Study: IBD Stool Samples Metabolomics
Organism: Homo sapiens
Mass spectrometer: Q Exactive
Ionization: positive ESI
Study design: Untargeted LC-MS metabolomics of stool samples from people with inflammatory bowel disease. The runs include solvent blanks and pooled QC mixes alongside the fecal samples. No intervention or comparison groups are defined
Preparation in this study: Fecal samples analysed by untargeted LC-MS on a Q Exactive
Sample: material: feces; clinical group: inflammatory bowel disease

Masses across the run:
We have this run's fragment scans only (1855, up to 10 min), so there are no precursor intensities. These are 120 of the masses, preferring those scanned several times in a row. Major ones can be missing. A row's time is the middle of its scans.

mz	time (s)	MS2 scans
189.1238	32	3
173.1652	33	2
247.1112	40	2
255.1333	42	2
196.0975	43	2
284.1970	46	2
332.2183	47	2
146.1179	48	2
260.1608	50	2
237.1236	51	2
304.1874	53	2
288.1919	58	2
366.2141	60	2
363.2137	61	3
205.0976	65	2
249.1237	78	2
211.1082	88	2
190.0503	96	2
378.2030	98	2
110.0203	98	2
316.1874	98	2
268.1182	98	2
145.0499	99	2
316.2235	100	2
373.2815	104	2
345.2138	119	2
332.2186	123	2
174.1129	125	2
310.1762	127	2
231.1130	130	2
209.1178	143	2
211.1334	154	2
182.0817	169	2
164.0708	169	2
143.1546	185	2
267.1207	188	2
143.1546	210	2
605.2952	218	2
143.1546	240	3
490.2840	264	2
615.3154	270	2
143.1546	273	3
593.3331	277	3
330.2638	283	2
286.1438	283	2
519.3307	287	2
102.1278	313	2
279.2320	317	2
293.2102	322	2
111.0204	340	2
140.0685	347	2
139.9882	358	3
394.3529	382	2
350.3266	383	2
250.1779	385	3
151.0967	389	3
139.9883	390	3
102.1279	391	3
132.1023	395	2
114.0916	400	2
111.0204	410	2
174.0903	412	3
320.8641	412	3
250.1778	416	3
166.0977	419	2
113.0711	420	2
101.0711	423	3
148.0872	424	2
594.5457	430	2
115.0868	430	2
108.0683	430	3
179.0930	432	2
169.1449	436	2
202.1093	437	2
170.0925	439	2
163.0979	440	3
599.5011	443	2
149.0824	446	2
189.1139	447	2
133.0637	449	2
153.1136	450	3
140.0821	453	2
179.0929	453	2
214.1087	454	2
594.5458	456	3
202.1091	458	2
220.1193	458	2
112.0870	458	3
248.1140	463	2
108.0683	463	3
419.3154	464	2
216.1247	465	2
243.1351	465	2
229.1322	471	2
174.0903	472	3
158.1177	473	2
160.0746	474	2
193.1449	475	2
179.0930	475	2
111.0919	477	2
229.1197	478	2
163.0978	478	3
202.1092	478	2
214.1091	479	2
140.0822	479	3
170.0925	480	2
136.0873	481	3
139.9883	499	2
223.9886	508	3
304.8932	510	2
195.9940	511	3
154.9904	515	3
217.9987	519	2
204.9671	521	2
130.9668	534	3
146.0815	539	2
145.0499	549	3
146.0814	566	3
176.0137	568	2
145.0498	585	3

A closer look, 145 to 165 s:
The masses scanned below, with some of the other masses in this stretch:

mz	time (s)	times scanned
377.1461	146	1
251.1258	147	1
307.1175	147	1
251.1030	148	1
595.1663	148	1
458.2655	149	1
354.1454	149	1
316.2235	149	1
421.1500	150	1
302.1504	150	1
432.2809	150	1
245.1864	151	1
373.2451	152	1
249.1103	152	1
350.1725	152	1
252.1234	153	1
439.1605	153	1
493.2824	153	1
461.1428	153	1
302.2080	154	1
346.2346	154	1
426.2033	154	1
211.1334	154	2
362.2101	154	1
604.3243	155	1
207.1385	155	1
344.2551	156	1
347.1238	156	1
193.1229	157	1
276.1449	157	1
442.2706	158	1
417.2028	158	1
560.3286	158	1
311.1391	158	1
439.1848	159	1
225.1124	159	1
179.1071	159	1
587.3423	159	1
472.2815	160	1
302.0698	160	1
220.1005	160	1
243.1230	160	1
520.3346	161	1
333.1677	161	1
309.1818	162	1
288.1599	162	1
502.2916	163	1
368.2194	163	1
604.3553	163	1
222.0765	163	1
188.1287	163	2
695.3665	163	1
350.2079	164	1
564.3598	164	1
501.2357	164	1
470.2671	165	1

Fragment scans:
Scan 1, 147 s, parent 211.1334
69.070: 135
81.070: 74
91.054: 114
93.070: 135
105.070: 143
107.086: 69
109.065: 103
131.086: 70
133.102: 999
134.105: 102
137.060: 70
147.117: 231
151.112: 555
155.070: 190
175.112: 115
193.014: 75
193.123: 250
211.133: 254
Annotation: [M+H]+, C12H18O3, CCC=CCC1C(=O)CCC1CC(=O)O, Jasmonic acid [level 2].
Assigned peaks: 211.133 precursor; 193.123 C12H17O2+ loss of H2O; 175.112 C12H15O+ loss of 2 H2O; 155.070 C8H11O3+ (*CC1C(=O)CCC1CC(=O)O); 151.112 C10H15O+ (*C1CCC(=O)C1CC=CCC); 147.117 C11H15+ loss of CH2O2 + H2O; 137.060 C8H9O2+ loss of C4H10O; 133.102 C10H13+ loss of C2H6O3; 131.086 C10H11+; 109.065 C7H9O+; 107.086 C8H11+; 105.070 C8H9+; 93.070 C7H9+; 91.054 C7H7+; 81.070 C6H9+; 69.070 C5H9+ (*CC=CCC)

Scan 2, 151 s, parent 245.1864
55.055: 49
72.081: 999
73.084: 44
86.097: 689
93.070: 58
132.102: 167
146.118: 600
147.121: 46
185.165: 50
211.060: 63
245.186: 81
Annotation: Likely formula C12H24N2O3 ([M+H]+, ion C12H25N2O3+).
Assigned peaks: 245.186 precursor; 185.165 C10H21N2O+ loss of C2H4O2; 146.118 C7H16NO2+ loss of C5H9NO; 132.102 C6H14NO2+; 93.070 C7H9+; 86.097 C5H12N+; 72.081 C4H10N+; 55.055 C4H7+

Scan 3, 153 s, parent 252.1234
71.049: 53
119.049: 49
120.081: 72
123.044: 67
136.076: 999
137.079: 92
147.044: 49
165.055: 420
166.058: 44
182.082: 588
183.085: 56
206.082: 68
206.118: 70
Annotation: Neutral formula C13H17NO4 ([M+H]+); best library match Tyr-C4:0, SMILES CCCC(=O)NC(Cc1ccc(O)cc1)C(=O)O.
Assigned peaks: 206.118 C12H16NO2+ loss of CH2O2; 182.082 C9H12NO3+ (*NC(Cc1ccc(O)cc1)C(=O)O); 165.055 C9H9O3+ (*C(Cc1ccc(O)cc1)C(=O)O); 147.044 C9H7O2+; 136.076 C8H10NO+ tyrosine immonium; 123.044 C7H7O2+; 120.081 C8H10N+ phenylalanine immonium; 119.049 C8H7O+; 71.049 C4H7O+ (*C(=O)CCC)

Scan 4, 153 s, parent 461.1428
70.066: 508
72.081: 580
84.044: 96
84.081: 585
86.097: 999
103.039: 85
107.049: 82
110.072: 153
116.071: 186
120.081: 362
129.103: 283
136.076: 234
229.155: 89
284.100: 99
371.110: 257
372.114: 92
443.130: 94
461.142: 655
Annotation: Candidate ion formulas, none certain: C19H21N6O8+ 0.11. Fragments with one fitting formula: 136.076 C8H10NO+, 129.103 C6H13N2O+, 120.081 C8H10N+, 116.071 C5H10NO2+, 110.072 C5H8N3+, 107.049 C7H7O+, 103.039 C4H7O3+, 86.097 C5H12N+, 84.081 C5H10N+, 84.044 C4H6NO+, 72.081 C4H10N+, 70.066 C4H8N+. Often a marker: 136.076 (tyrosine immonium), 120.081 (phenylalanine immonium), 110.072 (histidine immonium); isomers are possible.

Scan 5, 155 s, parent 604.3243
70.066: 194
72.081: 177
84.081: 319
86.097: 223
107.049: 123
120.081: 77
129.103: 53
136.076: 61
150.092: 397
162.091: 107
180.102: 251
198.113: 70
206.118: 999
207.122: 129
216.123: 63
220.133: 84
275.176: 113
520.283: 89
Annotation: Ion formula probably C31H46N3O9+.
Assigned peaks: 520.283 C30H38N3O5+; 275.176 C16H23N2O2+; 220.133 C13H18NO2+; 216.123 C10H18NO4+; 206.118 C12H16NO2+; 198.113 C10H16NO3+; 180.102 C10H14NO2+; 162.091 C10H12NO+; 150.092 C9H12NO+; 136.076 C8H10NO+; 129.103 C6H13N2O+; 120.081 C8H10N+; 107.049 C7H7O+; 86.097 C5H12N+; 84.081 C5H10N+; 72.081 C4H10N+; 70.066 C4H8N+
Ranked candidates for C31H45N3O9 [M+H]+: O=C(CCc1ccc(O)cc1)NCCCN(CCCCNCC(=O)C(O)C(O)C(O)CO)C(=O)CCc1ccc(O)cc1 (in silico) (0.14); something else (0.86)

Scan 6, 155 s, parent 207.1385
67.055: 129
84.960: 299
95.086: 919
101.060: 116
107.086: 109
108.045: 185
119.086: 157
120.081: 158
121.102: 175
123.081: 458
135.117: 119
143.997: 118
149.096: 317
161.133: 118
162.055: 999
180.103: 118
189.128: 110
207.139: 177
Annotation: Mass differences fit H2O to 189.128, CH2O2 to 161.133. Fragments with one fitting formula: 161.133 C12H17+, 149.096 C10H13O+, 135.117 C10H15+, 123.081 C8H11O+, 121.102 C9H13+, 119.086 C9H11+, 107.086 C8H11+, 101.060 C5H9O2+, 95.086 C7H11+, 67.055 C5H7+.

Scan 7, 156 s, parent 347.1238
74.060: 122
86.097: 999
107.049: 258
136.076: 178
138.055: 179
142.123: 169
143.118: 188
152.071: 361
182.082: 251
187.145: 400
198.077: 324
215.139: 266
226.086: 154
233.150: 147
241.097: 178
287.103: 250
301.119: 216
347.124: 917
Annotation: Ion formula probably C17H19N2O6+.
Assigned peaks: 347.124 precursor; 301.119 C16H17N2O4+ loss of CH2O2; 287.103 C15H15N2O4+ loss of C2H4O2; 241.097 C14H13N2O2+; 226.086 C14H12NO2+; 198.077 C9H12NO4+; 182.082 C9H12NO3+; 152.071 C8H10NO2+; 138.055 C7H8NO2+; 136.076 C8H10NO+; 107.049 C7H7O+; 86.097 C5H12N+; 74.060 C3H8NO+

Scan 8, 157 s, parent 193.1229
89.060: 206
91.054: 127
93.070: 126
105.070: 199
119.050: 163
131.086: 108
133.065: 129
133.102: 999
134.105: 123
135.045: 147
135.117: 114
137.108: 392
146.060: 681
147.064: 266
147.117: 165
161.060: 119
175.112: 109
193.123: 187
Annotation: Ion formula C12H17O2+; adduct and structure open.
Assigned peaks: 193.123 precursor; 175.112 C12H15O+ loss of H2O; 147.117 C11H15+ loss of CH2O2; 135.117 C10H15+ loss of C2H2O2; 135.045 C8H7O2+ loss of C4H10; 133.102 C10H13+ loss of C2H4O2; 133.065 C9H9O+ loss of C3H8O; 131.086 C10H11+ loss of C2H6O2; 119.050 C8H7O+ loss of C4H10O; 105.070 C8H9+ loss of C4H8O2; 93.070 C7H9+; 91.054 C7H7+

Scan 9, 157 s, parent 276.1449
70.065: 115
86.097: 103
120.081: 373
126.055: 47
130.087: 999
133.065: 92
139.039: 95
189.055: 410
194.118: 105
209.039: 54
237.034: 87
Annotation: Ion formula probably C12H22NO6+. A better scan would help confirm this.
Assigned peaks: 194.118 C11H16NO2+; 139.039 C7H7O3+; 133.065 C9H9O+; 130.087 C6H12NO2+; 126.055 C6H8NO2+; 120.081 C8H10N+; 86.097 C5H12N+; 70.065 C4H8N+

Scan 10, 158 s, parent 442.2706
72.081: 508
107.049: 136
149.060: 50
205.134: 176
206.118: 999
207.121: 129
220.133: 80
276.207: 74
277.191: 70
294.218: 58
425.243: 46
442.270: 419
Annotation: Likely formula C25H35N3O4 ([M+H]+, ion C25H36N3O4+).
Assigned peaks: 442.270 precursor; 425.243 C25H33N2O4+ loss of NH3; 294.218 C16H28N3O2+; 277.191 C16H25N2O2+; 276.207 C16H26N3O+; 220.133 C13H18NO2+; 206.118 C12H16NO2+; 205.134 C12H17N2O+; 149.060 C9H9O2+; 107.049 C7H7O+; 72.081 C4H10N+
Ranked candidates for C25H35N3O4 [M+H]+: NCCCCN(CCCNC(=O)CCc1ccc(O)cc1)C(=O)CCc1ccc(O)cc1 (in silico) (0.17); O=C(CCc1ccc(O)cc1)NCCCCNCCCNC(=O)CCc1ccc(O)cc1 (in silico) (0.03); something else (0.80)

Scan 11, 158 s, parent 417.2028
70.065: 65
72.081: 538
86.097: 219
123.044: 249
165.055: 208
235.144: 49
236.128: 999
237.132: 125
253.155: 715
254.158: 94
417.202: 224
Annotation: Likely formula C22H28N2O6 ([M+H]+, ion C22H29N2O6+).
Assigned peaks: 417.202 precursor; 253.155 C13H21N2O3+; 236.128 C13H18NO3+; 235.144 C13H19N2O2+; 165.055 C9H9O3+; 123.044 C7H7O2+; 86.097 C5H12N+; 72.081 C4H10N+; 70.065 C4H8N+
Ranked candidates for C22H28N2O6 [M+H]+: O=C(CCc1ccc(O)c(O)c1)NCCCCNC(=O)CCc1ccc(O)c(O)c1 (in silico) (0.20); O=C(CCc1ccc(O)cc1O)NCCCCNC(=O)CCc1ccc(O)cc1O (0.04); something else (0.76)

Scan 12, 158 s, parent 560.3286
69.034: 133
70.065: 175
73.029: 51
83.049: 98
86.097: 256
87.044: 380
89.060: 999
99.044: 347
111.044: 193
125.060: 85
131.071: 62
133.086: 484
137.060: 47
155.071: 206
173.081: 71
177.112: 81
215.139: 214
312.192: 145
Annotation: Ion formula C24H50NO13+; adduct and structure open.
Assigned peaks: 177.112 C8H17O4+; 173.081 C8H13O4+; 155.071 C8H11O3+; 137.060 C8H9O2+; 133.086 C6H13O3+; 131.071 C6H11O3+; 125.060 C7H9O2+; 111.044 C6H7O2+; 99.044 C5H7O2+; 89.060 C4H9O2+; 87.044 C4H7O2+; 83.049 C5H7O+; 73.029 C3H5O2+; 69.034 C4H5O+

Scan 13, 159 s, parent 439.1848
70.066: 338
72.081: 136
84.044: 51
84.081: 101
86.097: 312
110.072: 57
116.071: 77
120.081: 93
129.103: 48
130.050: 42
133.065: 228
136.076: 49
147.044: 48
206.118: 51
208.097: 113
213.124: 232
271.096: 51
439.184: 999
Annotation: Comes out with scan 11, and together they fit one molecule, C22H28N2O6, as [M+H]+ there and [M+Na]+ here. So this ion is probably C22H28N2NaO6+.
Assigned peaks: 439.184 precursor; 271.096 C16H15O4+; 213.124 C10H17N2O3+; 208.097 C11H14NO3+; 206.118 C12H16NO2+; 147.044 C9H7O2+; 136.076 C8H10NO+; 133.065 C9H9O+; 130.050 C5H8NO3+; 129.103 C6H13N2O+; 120.081 C8H10N+; 116.071 C5H10NO2+; 86.097 C5H12N+; 84.081 C5H10N+; 84.044 C4H6NO+; 72.081 C4H10N+; 70.066 C4H8N+

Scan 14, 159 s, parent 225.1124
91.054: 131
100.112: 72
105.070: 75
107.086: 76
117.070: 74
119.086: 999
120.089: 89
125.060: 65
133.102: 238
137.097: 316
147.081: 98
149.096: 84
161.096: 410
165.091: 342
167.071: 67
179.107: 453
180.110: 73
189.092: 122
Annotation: Likely formula C12H16O4 ([M+H]+, ion C12H17O4+).
Assigned peaks: 189.092 C12H13O2+ loss of 2 H2O; 179.107 C11H15O2+ loss of CH2O2; 167.071 C9H11O3+ loss of C3H6O; 165.091 C10H13O2+ loss of C2H4O2; 161.096 C11H13O+ loss of CH2O2 + H2O; 149.096 C10H13O+ loss of C2H4O3; 147.081 C10H11O+ loss of C2H6O3; 137.097 C9H13O+ loss of C3H4O3; 133.102 C10H13+ loss of C2H4O4; 125.060 C7H9O2+; 119.086 C9H11+; 117.070 C9H9+; 107.086 C8H11+; 105.070 C8H9+; 91.054 C7H7+

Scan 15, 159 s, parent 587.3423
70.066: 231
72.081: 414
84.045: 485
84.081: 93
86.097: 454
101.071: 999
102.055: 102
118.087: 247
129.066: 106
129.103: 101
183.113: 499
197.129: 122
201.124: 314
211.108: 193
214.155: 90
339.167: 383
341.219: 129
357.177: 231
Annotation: Likely formula C26H46N6O9 ([M+H]+, ion C26H47N6O9+).
Assigned peaks: 357.177 C15H25N4O6+; 341.219 C16H29N4O4+; 214.155 C10H20N3O2+; 211.108 C10H15N2O3+; 201.124 C9H17N2O3+; 197.129 C10H17N2O2+; 183.113 C9H15N2O2+; 129.103 C6H13N2O+; 129.066 C5H9N2O2+; 118.087 C5H12NO2+; 102.055 C4H8NO2+; 101.071 C4H9N2O+; 86.097 C5H12N+; 84.081 C5H10N+; 84.045 C4H6NO+; 72.081 C4H10N+; 70.066 C4H8N+

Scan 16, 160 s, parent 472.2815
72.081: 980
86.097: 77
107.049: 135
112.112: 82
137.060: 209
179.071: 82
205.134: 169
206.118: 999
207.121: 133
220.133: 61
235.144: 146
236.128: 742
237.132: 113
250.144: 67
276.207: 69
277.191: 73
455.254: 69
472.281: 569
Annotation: Likely formula C26H37N3O5 ([M+H]+, ion C26H38N3O5+).
Assigned peaks: 472.281 precursor; 455.254 C26H35N2O5+ loss of NH3; 277.191 C16H25N2O2+; 276.207 C16H26N3O+; 250.144 C14H20NO3+; 236.128 C13H18NO3+; 235.144 C13H19N2O2+; 220.133 C13H18NO2+; 206.118 C12H16NO2+; 205.134 C12H17N2O+; 179.071 C10H11O3+; 137.060 C8H9O2+; 112.112 C7H14N+; 107.049 C7H7O+; 86.097 C5H12N+; 72.081 C4H10N+
Ranked candidates for C26H37N3O5 [M+H]+: COc1cc(CCC(=O)NCCCN(CCCCN)C(=O)CCc2ccc(O)cc2)ccc1O (in silico) (0.12); COc1cc(CCC(=O)N(CCCCN)CCCNC(=O)CCc2ccc(O)cc2)ccc1O (in silico) (0.05); something else (0.83)

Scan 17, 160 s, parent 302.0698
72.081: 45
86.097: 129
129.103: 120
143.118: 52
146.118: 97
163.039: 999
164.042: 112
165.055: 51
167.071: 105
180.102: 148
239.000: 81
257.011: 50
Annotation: Candidate ion formulas, none certain: C12H16NO6S+ 0.14. Fragments with one fitting formula: 86.097 C5H12N+.

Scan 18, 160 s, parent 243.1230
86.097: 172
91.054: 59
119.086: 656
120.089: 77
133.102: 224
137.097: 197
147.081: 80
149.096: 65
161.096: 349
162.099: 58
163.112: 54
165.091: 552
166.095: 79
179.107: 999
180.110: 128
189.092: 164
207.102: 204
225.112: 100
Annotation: C12H19O5+ fits the precursor's mass; [M+H]+ of C12H18O5. Structure not assigned.
Assigned peaks: 225.112 C12H17O4+ loss of H2O; 207.102 C12H15O3+ loss of 2 H2O; 189.092 C12H13O2+ loss of 3 H2O; 179.107 C11H15O2+ loss of CH2O2 + H2O; 165.091 C10H13O2+ loss of C2H6O3; 163.112 C11H15O+ loss of CH4O4; 161.096 C11H13O+; 149.096 C10H13O+ loss of C2H6O4; 147.081 C10H11O+; 137.097 C9H13O+; 133.102 C10H13+; 119.086 C9H11+; 91.054 C7H7+

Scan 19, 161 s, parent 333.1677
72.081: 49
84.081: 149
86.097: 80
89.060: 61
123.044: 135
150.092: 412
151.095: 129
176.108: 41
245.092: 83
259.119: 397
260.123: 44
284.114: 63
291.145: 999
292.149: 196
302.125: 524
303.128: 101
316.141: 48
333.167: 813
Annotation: Ion formula probably C15H21N6O3+. A better scan would help confirm this.
Assigned peaks: 333.167 precursor; 316.141 C15H18N5O3+ loss of NH3; 302.125 C14H16N5O3+ loss of CH5N; 291.145 C14H19N4O3+ loss of CH2N2; 284.114 C14H14N5O2+; 259.119 C13H15N4O2+ loss of C2H6N2O; 245.092 C13H13N2O3+ loss of C2H8N4; 176.108 C11H14NO+; 150.092 C9H12NO+; 123.044 C7H7O2+; 86.097 C5H12N+; 84.081 C5H10N+; 72.081 C4H10N+

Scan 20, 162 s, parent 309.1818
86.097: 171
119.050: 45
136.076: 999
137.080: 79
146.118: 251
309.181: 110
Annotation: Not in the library, but it fragments like H-Tyr-Leu-OH (CC(C)CC(NC(=O)C(N)Cc1ccc(O)cc1)C(=O)O) offset by +14.0157 = +CH2. Likely C16H24N2O4, observed as [M+H]+. Probably one more CH2 (methylated form or homolog); the site is not known. Treat the relationship as a lead only.
Assigned peaks: 309.181 precursor; 146.118 C7H16NO2+; 136.076 C8H10NO+; 119.050 C8H7O+; 86.097 C5H12N+

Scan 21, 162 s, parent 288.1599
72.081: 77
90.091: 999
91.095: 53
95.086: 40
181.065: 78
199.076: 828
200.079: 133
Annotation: Likely formula C17H21NO3 ([M+H]+, ion C17H22NO3+).
Assigned peaks: 199.076 C13H11O2+ loss of C4H11NO; 95.086 C7H11+; 90.091 C4H12NO+; 72.081 C4H10N+

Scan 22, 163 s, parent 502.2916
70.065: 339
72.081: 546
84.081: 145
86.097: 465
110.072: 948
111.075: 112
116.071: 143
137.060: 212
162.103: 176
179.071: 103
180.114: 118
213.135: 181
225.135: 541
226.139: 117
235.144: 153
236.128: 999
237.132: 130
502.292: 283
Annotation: Likely formula C27H39N3O6 ([M+H]+, ion C27H40N3O6+).
Assigned peaks: 502.292 precursor; 236.128 C13H18NO3+; 235.144 C13H19N2O2+; 180.114 C9H14N3O+; 179.071 C10H11O3+; 162.103 C9H12N3+; 137.060 C8H9O2+; 116.071 C5H10NO2+; 110.072 C5H8N3+; 86.097 C5H12N+; 84.081 C5H10N+; 72.081 C4H10N+; 70.065 C4H8N+
Ranked candidates for C27H39N3O6 [M+H]+: COc1cc(CCC(=O)NCCCCNCCCNC(=O)CCc2ccc(O)c(OC)c2)ccc1O (in silico) (0.07); COc1cc(CCC(=O)NCCCN(CCCCN)C(=O)CCc2ccc(O)c(OC)c2)ccc1O (in silico) (0.03); something else (0.90)

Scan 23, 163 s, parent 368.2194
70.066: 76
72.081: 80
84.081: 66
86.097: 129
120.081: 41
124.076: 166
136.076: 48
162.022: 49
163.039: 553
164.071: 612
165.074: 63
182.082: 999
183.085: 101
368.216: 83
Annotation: Ion formula probably C18H30N3O5+. This ion alone may not settle the call.
Assigned peaks: 368.216 precursor; 182.082 C9H12NO3+; 164.071 C9H10NO2+; 163.039 C9H7O3+; 136.076 C8H10NO+; 124.076 C7H10NO+; 120.081 C8H10N+; 86.097 C5H12N+; 84.081 C5H10N+; 72.081 C4H10N+; 70.066 C4H8N+

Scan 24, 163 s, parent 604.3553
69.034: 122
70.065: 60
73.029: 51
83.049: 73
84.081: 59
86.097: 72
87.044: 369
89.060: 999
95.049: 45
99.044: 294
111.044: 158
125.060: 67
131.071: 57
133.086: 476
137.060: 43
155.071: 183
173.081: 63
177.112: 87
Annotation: Likely formula C26H50O14 ([M+NH4]+, ion C26H54NO14+).
Assigned peaks: 177.112 C8H17O4+; 173.081 C8H13O4+; 155.071 C8H11O3+; 137.060 C8H9O2+; 133.086 C6H13O3+; 131.071 C6H11O3+; 125.060 C7H9O2+; 111.044 C6H7O2+; 99.044 C5H7O2+; 95.049 C6H7O+; 89.060 C4H9O2+; 87.044 C4H7O2+; 83.049 C5H7O+; 73.029 C3H5O2+; 69.034 C4H5O+

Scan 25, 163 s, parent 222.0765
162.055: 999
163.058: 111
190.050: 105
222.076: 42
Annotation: Likely formula C11H11NO4 ([M+H]+, ion C11H12NO4+).
Assigned peaks: 222.076 precursor; 190.050 C10H8NO3+ loss of CH4O; 162.055 C9H8NO2+ loss of C2H4O2
Ranked candidates for C11H11NO4 [M+H]+: Methyl 5-hydroxyoxindole-3-acetate, COC(=O)CC1C(=O)Nc2ccc(O)cc21 (0.12); something else (0.88)

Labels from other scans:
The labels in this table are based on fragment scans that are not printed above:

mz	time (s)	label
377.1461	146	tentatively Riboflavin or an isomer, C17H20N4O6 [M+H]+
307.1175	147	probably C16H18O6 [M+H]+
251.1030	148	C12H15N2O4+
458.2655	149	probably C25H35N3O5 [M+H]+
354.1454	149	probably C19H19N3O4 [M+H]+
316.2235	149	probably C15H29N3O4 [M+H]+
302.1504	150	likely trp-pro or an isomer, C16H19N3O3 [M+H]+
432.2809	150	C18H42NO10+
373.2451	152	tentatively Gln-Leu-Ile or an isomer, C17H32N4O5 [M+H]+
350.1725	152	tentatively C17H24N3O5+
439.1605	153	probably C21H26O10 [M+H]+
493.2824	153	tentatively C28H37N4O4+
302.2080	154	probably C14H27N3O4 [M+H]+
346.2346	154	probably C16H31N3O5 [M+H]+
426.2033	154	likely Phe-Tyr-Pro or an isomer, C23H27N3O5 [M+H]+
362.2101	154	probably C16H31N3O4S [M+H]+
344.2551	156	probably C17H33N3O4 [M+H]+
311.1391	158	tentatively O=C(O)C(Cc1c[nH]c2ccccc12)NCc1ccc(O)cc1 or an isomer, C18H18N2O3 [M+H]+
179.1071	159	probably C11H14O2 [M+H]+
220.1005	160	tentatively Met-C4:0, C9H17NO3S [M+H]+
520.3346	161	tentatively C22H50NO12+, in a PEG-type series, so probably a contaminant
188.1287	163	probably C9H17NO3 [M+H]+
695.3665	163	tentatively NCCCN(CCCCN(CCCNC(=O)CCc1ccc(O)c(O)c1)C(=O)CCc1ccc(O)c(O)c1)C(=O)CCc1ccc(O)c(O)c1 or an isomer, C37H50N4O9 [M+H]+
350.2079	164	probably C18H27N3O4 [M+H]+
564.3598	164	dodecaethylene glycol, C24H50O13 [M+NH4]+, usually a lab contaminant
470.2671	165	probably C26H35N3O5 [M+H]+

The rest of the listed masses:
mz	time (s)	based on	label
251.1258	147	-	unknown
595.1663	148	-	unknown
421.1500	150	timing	probably [M+H-H2O]+ of the molecule that gives 439.1605 (C21H26O10)
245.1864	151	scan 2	probably C12H24N2O3 [M+H]+
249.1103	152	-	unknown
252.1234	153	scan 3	putatively Tyr-C4:0, C13H17NO4 [M+H]+
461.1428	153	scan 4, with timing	probably [M+Na]+ of the molecule that gives 439.1605 (C21H26O10)
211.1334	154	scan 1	putatively Jasmonic acid, C12H18O3 [M+H]+
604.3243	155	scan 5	tentatively C31H46N3O9+
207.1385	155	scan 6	unknown
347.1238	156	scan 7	tentatively C17H19N2O6+
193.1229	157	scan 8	C12H17O2+
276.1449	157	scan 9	tentatively C12H22NO6+
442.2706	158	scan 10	probably C25H35N3O4 [M+H]+
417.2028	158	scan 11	probably C22H28N2O6 [M+H]+
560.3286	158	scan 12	C24H50NO13+, in a PEG-type series, so probably a contaminant
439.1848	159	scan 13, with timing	probably [M+Na]+ of the molecule that gives 417.2028 (C22H28N2O6)
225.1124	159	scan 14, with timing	probably [M+H-H2O]+ of the molecule that gives 243.1230 (C12H18O5)
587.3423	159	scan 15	probably C26H46N6O9 [M+H]+
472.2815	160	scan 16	probably C26H37N3O5 [M+H]+
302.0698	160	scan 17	unknown
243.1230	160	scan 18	probably C12H18O5 [M+H]+
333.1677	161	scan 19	tentatively C15H21N6O3+
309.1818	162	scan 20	probably C16H24N2O4 [M+H]+
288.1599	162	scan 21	probably C17H21NO3 [M+H]+
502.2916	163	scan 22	probably C27H39N3O6 [M+H]+
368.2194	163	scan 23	tentatively C18H30N3O5+
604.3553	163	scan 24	probably C26H50O14 [M+NH4]+, in a PEG-type series, so probably a contaminant
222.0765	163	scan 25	probably C11H11NO4 [M+H]+
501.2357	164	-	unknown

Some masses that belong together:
- At 153 s, 3 masses probably come from one molecule, C21H26O10: 439.1605 [M+H]+, 461.1428 [M+Na]+ and 421.1500 [M+H-H2O]+.
- At 158 s, 2 masses probably come from one molecule, C22H28N2O6: 417.2028 [M+H]+ and 439.1848 [M+Na]+.
- At 160 s, 2 masses probably come from one molecule, C12H18O5: 243.1230 [M+H]+ and 225.1124 [M+H-H2O]+.